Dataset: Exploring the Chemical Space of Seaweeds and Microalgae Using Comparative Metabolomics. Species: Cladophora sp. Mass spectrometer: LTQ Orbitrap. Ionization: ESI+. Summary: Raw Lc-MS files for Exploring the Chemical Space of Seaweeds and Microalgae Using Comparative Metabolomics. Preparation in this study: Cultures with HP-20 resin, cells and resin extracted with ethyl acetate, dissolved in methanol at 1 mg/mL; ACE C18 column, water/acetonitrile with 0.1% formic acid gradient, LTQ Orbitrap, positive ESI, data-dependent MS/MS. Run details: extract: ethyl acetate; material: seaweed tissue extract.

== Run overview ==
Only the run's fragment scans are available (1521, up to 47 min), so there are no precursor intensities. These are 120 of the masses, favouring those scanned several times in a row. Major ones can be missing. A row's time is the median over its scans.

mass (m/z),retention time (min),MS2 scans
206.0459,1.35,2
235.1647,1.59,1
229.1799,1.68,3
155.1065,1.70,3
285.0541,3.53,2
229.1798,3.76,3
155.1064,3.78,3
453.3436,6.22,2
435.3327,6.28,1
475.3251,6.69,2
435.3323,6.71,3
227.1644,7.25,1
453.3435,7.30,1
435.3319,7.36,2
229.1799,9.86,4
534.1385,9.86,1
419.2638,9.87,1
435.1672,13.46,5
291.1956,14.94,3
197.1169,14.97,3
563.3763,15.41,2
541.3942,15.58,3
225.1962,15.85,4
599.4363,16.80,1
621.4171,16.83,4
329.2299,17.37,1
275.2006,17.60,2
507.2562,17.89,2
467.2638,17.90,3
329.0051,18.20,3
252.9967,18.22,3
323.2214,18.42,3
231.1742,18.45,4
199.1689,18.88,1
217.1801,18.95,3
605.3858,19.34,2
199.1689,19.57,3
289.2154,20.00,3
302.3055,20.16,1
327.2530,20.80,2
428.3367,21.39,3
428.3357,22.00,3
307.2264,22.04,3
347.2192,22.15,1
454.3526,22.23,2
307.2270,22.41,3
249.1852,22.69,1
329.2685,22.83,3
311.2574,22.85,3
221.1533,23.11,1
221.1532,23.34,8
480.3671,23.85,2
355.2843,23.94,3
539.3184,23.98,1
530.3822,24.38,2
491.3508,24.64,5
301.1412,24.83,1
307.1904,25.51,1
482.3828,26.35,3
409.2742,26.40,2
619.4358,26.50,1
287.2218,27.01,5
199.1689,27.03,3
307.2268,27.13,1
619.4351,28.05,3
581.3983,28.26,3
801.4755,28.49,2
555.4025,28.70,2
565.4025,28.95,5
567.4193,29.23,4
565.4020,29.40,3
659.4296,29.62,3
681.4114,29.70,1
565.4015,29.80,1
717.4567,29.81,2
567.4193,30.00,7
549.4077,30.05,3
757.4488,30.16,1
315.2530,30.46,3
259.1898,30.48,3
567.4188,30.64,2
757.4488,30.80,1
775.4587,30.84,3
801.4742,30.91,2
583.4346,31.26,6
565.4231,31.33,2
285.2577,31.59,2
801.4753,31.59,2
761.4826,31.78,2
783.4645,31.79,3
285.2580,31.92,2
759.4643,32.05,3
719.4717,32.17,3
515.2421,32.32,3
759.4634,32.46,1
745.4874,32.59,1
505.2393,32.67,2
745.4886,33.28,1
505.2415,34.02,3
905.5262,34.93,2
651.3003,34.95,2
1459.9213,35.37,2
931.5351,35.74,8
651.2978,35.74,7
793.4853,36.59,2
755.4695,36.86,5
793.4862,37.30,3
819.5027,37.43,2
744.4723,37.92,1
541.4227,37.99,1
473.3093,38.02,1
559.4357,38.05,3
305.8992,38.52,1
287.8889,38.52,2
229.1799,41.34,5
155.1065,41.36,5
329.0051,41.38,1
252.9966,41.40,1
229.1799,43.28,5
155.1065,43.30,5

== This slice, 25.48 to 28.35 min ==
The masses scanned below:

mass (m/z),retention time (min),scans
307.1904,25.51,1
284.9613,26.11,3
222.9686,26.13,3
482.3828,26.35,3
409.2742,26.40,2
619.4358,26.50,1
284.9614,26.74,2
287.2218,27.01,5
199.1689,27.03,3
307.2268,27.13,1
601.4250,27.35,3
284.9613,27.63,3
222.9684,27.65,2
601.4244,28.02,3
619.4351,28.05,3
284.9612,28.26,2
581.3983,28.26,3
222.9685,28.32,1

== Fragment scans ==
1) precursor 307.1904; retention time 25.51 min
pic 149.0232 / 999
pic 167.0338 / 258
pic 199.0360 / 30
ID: Candidate ion formulas, none certain: C18H27O4+ 0.56. Top candidate: [M+H]+ of C18H26O4. If C18H27O4+: assigned product ions: 167.0338 C8H7O4+, 149.0232 C8H5O3+.

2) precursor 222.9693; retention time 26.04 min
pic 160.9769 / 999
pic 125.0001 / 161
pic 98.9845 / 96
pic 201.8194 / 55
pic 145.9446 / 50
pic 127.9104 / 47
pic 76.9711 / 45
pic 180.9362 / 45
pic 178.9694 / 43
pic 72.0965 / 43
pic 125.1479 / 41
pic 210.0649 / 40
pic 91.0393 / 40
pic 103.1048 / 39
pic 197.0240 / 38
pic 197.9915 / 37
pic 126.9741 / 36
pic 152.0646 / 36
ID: Ion formula C4H10Cl2O4P+; adduct and structure open. Possibly formed in the source.

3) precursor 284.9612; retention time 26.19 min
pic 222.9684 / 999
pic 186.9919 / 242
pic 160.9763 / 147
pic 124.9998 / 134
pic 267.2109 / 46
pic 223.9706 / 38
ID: Ion formula probably C6H13Cl3O4P+. The call may need more than this one scan. (p = 0.82).
Ranked candidates for C6H12Cl3O4P [M+H]+:
  Tris(2-chloroethyl) phosphate, O=P(OCCCl)(OCCCl)OCCCl, p=51%
  none of these, p=49%

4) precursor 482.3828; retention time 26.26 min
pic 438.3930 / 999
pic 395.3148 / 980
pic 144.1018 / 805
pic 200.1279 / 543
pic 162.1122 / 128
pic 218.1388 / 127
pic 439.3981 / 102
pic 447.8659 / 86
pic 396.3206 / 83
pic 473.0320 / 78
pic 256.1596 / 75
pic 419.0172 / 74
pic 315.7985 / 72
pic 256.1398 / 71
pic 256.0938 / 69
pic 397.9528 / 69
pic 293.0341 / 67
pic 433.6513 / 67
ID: Candidate ion formulas, none certain: C28H52NO5+ 0.35. Precursor loses CO2 to 438.3930.

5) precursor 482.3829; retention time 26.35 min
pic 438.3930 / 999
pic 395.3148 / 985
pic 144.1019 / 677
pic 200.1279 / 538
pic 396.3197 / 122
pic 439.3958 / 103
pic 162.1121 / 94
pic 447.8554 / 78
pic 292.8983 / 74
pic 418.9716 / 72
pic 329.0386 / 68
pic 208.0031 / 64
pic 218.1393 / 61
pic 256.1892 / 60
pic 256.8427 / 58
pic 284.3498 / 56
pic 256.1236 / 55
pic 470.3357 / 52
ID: Candidate ion formulas, none certain: C28H52NO5+ 0.42. Precursor loses CO2 to 438.3930.

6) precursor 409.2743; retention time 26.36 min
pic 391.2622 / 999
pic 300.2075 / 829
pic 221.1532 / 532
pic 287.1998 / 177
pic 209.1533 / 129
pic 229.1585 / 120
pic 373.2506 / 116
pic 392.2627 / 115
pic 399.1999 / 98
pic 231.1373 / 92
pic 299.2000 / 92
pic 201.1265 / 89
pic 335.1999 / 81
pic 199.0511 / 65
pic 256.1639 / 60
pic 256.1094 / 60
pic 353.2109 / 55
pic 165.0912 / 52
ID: Ion formula probably C27H37O3+. (p = 0.58).
Assigned peaks:
  m/z 165.0912 C10H13O2+
  m/z 201.1265 C14H17O+
  m/z 209.1533 C13H21O2+
  m/z 221.1532 C14H21O2+ (C13H16O lost)
  m/z 229.1585 C16H21O+ (C11H16O2 lost)
  m/z 231.1373 C15H19O2+ (C12H18O lost)
  m/z 287.1998 C19H27O2+ (C8H10O lost)
  m/z 299.2000 C20H27O2+ (C7H10O lost)
  m/z 300.2075 C20H28O2+•
  m/z 335.1999 C23H27O2+ (C4H10O lost)
  m/z 353.2109 C23H29O3+ (C4H8 lost)
  m/z 391.2622 C27H35O2+ (H2O lost)

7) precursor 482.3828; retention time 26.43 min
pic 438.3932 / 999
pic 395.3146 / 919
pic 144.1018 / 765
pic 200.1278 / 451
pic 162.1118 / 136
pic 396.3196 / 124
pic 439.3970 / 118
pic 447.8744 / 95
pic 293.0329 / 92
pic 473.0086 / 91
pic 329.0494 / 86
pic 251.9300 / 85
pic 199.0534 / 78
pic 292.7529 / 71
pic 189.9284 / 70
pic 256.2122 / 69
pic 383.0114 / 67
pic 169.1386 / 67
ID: Candidate ion formulas, none certain: C28H52NO5+ 0.31. Precursor loses CO2 to 438.3932.

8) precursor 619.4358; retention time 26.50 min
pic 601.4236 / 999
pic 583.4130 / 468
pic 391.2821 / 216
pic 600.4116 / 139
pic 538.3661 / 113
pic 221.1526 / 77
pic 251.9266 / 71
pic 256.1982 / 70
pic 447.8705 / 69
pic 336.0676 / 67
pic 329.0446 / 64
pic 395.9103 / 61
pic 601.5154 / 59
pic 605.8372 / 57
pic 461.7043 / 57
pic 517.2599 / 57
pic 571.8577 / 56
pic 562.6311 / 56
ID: Ion formula probably C40H59O5+. (p = 0.61). Class: Prenol lipids.
Assigned peaks:
  m/z 538.3661 C34H50O5+•
  m/z 583.4130 C40H55O3+ (2 H2O lost)
  m/z 601.4236 C40H57O4+ (H2O lost)

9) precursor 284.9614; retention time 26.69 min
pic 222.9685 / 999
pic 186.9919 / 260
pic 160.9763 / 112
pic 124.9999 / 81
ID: Tentatively Tris(2-chloroethyl) phosphate, O=P(OCCCl)(OCCCl)OCCCl or a related isomer (C6H12Cl3O4P, [M+H]+). (p = 0.55).
Ranked candidates for C6H12Cl3O4P [M+H]+:
  Tris(2-chloroethyl) phosphate, O=P(OCCCl)(OCCCl)OCCCl, p=43%
  none of these, p=57%

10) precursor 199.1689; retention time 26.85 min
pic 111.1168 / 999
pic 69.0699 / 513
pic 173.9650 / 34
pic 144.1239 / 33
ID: Ion formula probably C12H23O2+. (p = 0.76).
Ranked candidates for C12H22O2 [M+H]+:
  1-Octen-3-yl butyrate, C=CC(CCCCC)OC(=O)CCC, p=13%
  none of these, p=87%
Assigned peaks:
  m/z 69.0699 C5H9+ (C7H14O2 lost)
  m/z 111.1168 C8H15+ (C4H8O2 lost)

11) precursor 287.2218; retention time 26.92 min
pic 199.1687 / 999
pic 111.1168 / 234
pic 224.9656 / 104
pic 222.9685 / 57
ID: C16H31O4+; most likely C16H30O4 as [M+H]+. No structure assigned. (p = 1.00).
Ranked candidates for C16H30O4 [M+H]+:
  2,2,4-Trimethyl-1,3-pentadienol diisobutyrate, CC(C)C(=O)OCC(C)(C)C(OC(=O)C(C)C)C(C)C, p=19%
  CCCOC(=O)C(C)(C)CCC(C)(C)C(=O)OCCC (in silico), p=4%
  dipropyl 2-(2-methylpropyl)-2-propan-2-ylpropanedioate, CCCOC(=O)C(CC(C)C)(C(=O)OCCC)C(C)C, p=3%
  none of these, p=74%
Assigned peaks:
  m/z 111.1168 C8H15+ (C8H16O4 lost)
  m/z 199.1687 C12H23O2+ (C4H8O2 lost)

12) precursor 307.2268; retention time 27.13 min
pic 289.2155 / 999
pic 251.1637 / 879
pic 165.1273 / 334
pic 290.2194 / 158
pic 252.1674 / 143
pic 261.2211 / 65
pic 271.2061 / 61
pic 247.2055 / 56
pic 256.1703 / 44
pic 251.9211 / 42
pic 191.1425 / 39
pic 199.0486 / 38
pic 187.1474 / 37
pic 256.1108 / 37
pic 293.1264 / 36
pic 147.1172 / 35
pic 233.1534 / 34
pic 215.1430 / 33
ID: C19H31O3+; most likely C19H30O3 as [M+H]+. No structure assigned. (p = 0.73).
Ranked candidates for C19H30O3 [M+H]+:
  9-(3-methyl-5-pentylfuran-2-yl)non-8-enoic acid, CCCCCc1cc(C)c(C=CCCCCCCC(=O)O)o1, p=10%
  CCC(C)C=CC1C=CC(=O)C1CCCCCCCC(=O)O, p=6%
  none of these, p=84%
Assigned peaks:
  m/z 165.1273 C11H17O+ (C8H14O2 lost)
  m/z 247.2055 C17H27O+ (C2H4O2 lost)
  m/z 251.1637 C15H23O3+ (C4H8 lost)
  m/z 261.2211 C18H29O+ (CH2O2 lost)
  m/z 271.2061 C19H27O+ (2 H2O lost)
  m/z 289.2155 C19H29O2+ (H2O lost)

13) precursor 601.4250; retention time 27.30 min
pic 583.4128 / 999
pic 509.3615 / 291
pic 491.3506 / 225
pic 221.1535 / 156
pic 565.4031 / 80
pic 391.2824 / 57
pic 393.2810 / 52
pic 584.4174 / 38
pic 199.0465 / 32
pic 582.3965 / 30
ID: Ion formula probably C40H57O4+. (p = 0.73).
Assigned peaks:
  m/z 221.1535 C14H21O2+
  m/z 491.3506 C33H47O3+ (C7H10O lost)
  m/z 509.3615 C33H49O4+ (C7H8 lost)
  m/z 565.4031 C40H53O2+ (2 H2O lost)
  m/z 583.4128 C40H55O3+ (H2O lost)

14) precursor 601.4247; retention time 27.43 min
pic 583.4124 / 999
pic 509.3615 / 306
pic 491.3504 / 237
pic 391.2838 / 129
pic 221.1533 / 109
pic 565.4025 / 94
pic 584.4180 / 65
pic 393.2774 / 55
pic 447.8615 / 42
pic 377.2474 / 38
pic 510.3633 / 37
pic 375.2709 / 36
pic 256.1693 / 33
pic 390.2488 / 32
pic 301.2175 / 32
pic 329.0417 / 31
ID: Ion formula probably C40H57O4+.

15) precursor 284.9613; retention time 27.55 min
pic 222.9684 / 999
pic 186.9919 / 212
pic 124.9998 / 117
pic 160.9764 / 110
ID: Ion formula probably C6H13Cl3O4P+. The call may need more than this one scan. (p = 0.82).
Ranked candidates for C6H12Cl3O4P [M+H]+:
  Tris(2-chloroethyl) phosphate, O=P(OCCCl)(OCCCl)OCCCl, p=51%
  none of these, p=49%

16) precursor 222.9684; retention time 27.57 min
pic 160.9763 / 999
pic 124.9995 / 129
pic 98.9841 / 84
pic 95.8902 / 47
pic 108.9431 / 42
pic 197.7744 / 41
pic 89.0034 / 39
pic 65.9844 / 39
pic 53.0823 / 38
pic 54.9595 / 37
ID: Ion formula probably C4H10Cl2O4P+. Possibly formed in the source. (p = 0.71)

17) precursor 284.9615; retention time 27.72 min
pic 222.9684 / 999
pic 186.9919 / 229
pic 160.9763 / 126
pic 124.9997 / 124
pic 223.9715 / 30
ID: Ion formula probably C6H13Cl3O4P+. The call may need more than this one scan. (p = 0.76).
Ranked candidates for C6H12Cl3O4P [M+H]+:
  Tris(2-chloroethyl) phosphate, O=P(OCCCl)(OCCCl)OCCCl, p=51%
  none of these, p=49%

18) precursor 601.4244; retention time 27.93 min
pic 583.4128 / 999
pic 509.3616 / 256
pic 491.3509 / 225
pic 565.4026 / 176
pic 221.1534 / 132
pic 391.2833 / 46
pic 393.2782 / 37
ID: Ion formula probably C40H57O4+. (p = 0.73).
Assigned peaks:
  m/z 221.1534 C14H21O2+
  m/z 391.2833 C24H39O4+
  m/z 491.3509 C33H47O3+ (C7H10O lost)
  m/z 509.3616 C33H49O4+ (C7H8 lost)
  m/z 565.4026 C40H53O2+ (2 H2O lost)
  m/z 583.4128 C40H55O3+ (H2O lost)

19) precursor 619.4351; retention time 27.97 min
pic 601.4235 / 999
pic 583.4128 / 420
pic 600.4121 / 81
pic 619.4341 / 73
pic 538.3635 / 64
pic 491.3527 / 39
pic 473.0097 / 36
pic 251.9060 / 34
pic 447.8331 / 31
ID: C40H59O5+; most likely C40H58O5 as [M+H]+. No structure assigned. (p = 0.73).
Assigned peaks:
  m/z 583.4128 C40H55O3+ (2 H2O lost)
  m/z 601.4235 C40H57O4+ (H2O lost)
  m/z 619.4341 precursor

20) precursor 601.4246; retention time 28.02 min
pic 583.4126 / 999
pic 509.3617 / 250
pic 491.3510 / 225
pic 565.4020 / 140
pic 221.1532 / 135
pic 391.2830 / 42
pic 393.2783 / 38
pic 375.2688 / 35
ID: Ion formula probably C40H57O4+.

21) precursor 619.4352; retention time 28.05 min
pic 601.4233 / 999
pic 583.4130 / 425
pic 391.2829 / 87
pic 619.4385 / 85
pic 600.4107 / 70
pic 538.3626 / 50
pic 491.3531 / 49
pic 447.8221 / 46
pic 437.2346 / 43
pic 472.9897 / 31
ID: C40H59O5+; most likely C40H58O5 as [M+H]+. No structure assigned. A better scan would help confirm this. (p = 0.71).
Assigned peaks:
  m/z 491.3531 C33H47O3+ (C7H12O2 lost)
  m/z 583.4130 C40H55O3+ (2 H2O lost)
  m/z 601.4233 C40H57O4+ (H2O lost)
  m/z 619.4385 precursor

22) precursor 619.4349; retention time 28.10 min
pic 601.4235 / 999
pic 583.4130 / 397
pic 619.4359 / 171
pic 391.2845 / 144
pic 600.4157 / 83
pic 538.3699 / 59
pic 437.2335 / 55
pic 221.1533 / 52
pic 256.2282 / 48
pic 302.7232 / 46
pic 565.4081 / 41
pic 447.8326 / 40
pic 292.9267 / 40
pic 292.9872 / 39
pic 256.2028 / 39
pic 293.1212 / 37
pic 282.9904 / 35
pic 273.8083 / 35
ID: Ion formula probably C40H59O5+. A better scan would help confirm this. (p = 0.71).
Assigned peaks:
  m/z 221.1533 C14H21O2+
  m/z 391.2845 C24H39O4+
  m/z 437.2335 C27H33O5+ (C13H26 lost)
  m/z 583.4130 C40H55O3+ (2 H2O lost)
  m/z 601.4235 C40H57O4+ (H2O lost)
  m/z 619.4359 precursor

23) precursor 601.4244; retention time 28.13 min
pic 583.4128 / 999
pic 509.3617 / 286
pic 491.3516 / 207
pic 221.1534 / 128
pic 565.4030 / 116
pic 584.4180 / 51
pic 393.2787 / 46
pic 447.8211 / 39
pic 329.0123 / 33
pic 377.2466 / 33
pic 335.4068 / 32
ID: Ion formula probably C40H57O4+. (p = 0.73).
Assigned peaks:
  m/z 221.1534 C14H21O2+
  m/z 393.2787 C27H37O2+
  m/z 491.3516 C33H47O3+ (C7H10O lost)
  m/z 509.3617 C33H49O4+ (C7H8 lost)
  m/z 565.4030 C40H53O2+ (2 H2O lost)
  m/z 583.4128 C40H55O3+ (H2O lost)

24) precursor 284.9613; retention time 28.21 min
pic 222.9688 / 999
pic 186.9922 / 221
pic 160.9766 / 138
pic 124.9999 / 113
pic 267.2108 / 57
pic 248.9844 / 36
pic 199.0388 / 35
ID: Level 2: Tris(2-chloroethyl) phosphate | C6H12Cl3O4P | [M+H]+ | C(CCl)OP(=O)(OCCCl)OCCCl A positional isomer or stereoisomer could give the same spectrum. (Organic acids and derivatives / Organic phosphoric acids and derivatives).
Assigned peaks:
  m/z 248.9844 C6H12Cl2O4P+ (HCl lost)

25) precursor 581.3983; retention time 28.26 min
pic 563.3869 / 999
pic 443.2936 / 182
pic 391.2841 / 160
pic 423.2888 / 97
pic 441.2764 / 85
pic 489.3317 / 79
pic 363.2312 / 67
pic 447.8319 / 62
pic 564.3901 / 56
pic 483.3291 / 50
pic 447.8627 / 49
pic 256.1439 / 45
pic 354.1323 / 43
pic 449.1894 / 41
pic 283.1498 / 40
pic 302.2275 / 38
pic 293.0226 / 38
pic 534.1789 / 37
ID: Candidate ion formulas, none certain: C32H57N2O5S+ 0.15. Precursor loses H2O to 563.3869.

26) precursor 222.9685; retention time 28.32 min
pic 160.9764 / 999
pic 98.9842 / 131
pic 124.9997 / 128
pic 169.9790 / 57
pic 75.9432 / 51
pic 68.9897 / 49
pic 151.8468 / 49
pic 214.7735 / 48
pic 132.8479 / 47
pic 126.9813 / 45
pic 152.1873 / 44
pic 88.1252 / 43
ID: Ion formula C4H10Cl2O4P+; adduct and structure open. Possibly formed in the source. (p = 0.95)

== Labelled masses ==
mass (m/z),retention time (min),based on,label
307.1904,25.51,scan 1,unassigned
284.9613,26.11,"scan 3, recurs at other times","tentatively C6H13Cl3O4P+ (perhaps background, or a peak's tail)"
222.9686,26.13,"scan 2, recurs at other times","probably C4H10Cl2O4P+ (perhaps background, or a peak's tail)"
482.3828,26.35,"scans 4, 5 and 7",unassigned
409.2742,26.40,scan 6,tentatively C27H37O3+
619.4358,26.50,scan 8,tentatively C40H59O5+
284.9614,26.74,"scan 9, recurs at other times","tentatively Tris(2-chloroethyl) phosphate or an isomer, C6H12Cl3O4P [M+H]+, usually a lab contaminant (perhaps background, or a peak's tail)"
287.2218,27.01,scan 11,probably C16H30O4 [M+H]+
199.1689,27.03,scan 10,tentatively C12H23O2+
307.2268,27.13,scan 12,probably C19H30O3 [M+H]+
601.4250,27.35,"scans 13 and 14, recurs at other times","tentatively C40H57O4+ (perhaps background, or a peak's tail)"
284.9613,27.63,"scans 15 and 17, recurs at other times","tentatively C6H13Cl3O4P+ (perhaps background, or a peak's tail)"
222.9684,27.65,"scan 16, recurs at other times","tentatively C4H10Cl2O4P+ (perhaps background, or a peak's tail)"
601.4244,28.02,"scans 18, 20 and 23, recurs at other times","tentatively C40H57O4+ (perhaps background, or a peak's tail)"
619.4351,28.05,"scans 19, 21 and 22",probably C40H58O5 [M+H]+
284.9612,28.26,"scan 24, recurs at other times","putatively Tris(2-chloroethyl) phosphate, C6H12Cl3O4P [M+H]+, usually a lab contaminant (perhaps background, or a peak's tail)"
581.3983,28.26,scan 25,unassigned
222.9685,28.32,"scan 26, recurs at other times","probably C4H10Cl2O4P+ (perhaps background, or a peak's tail)"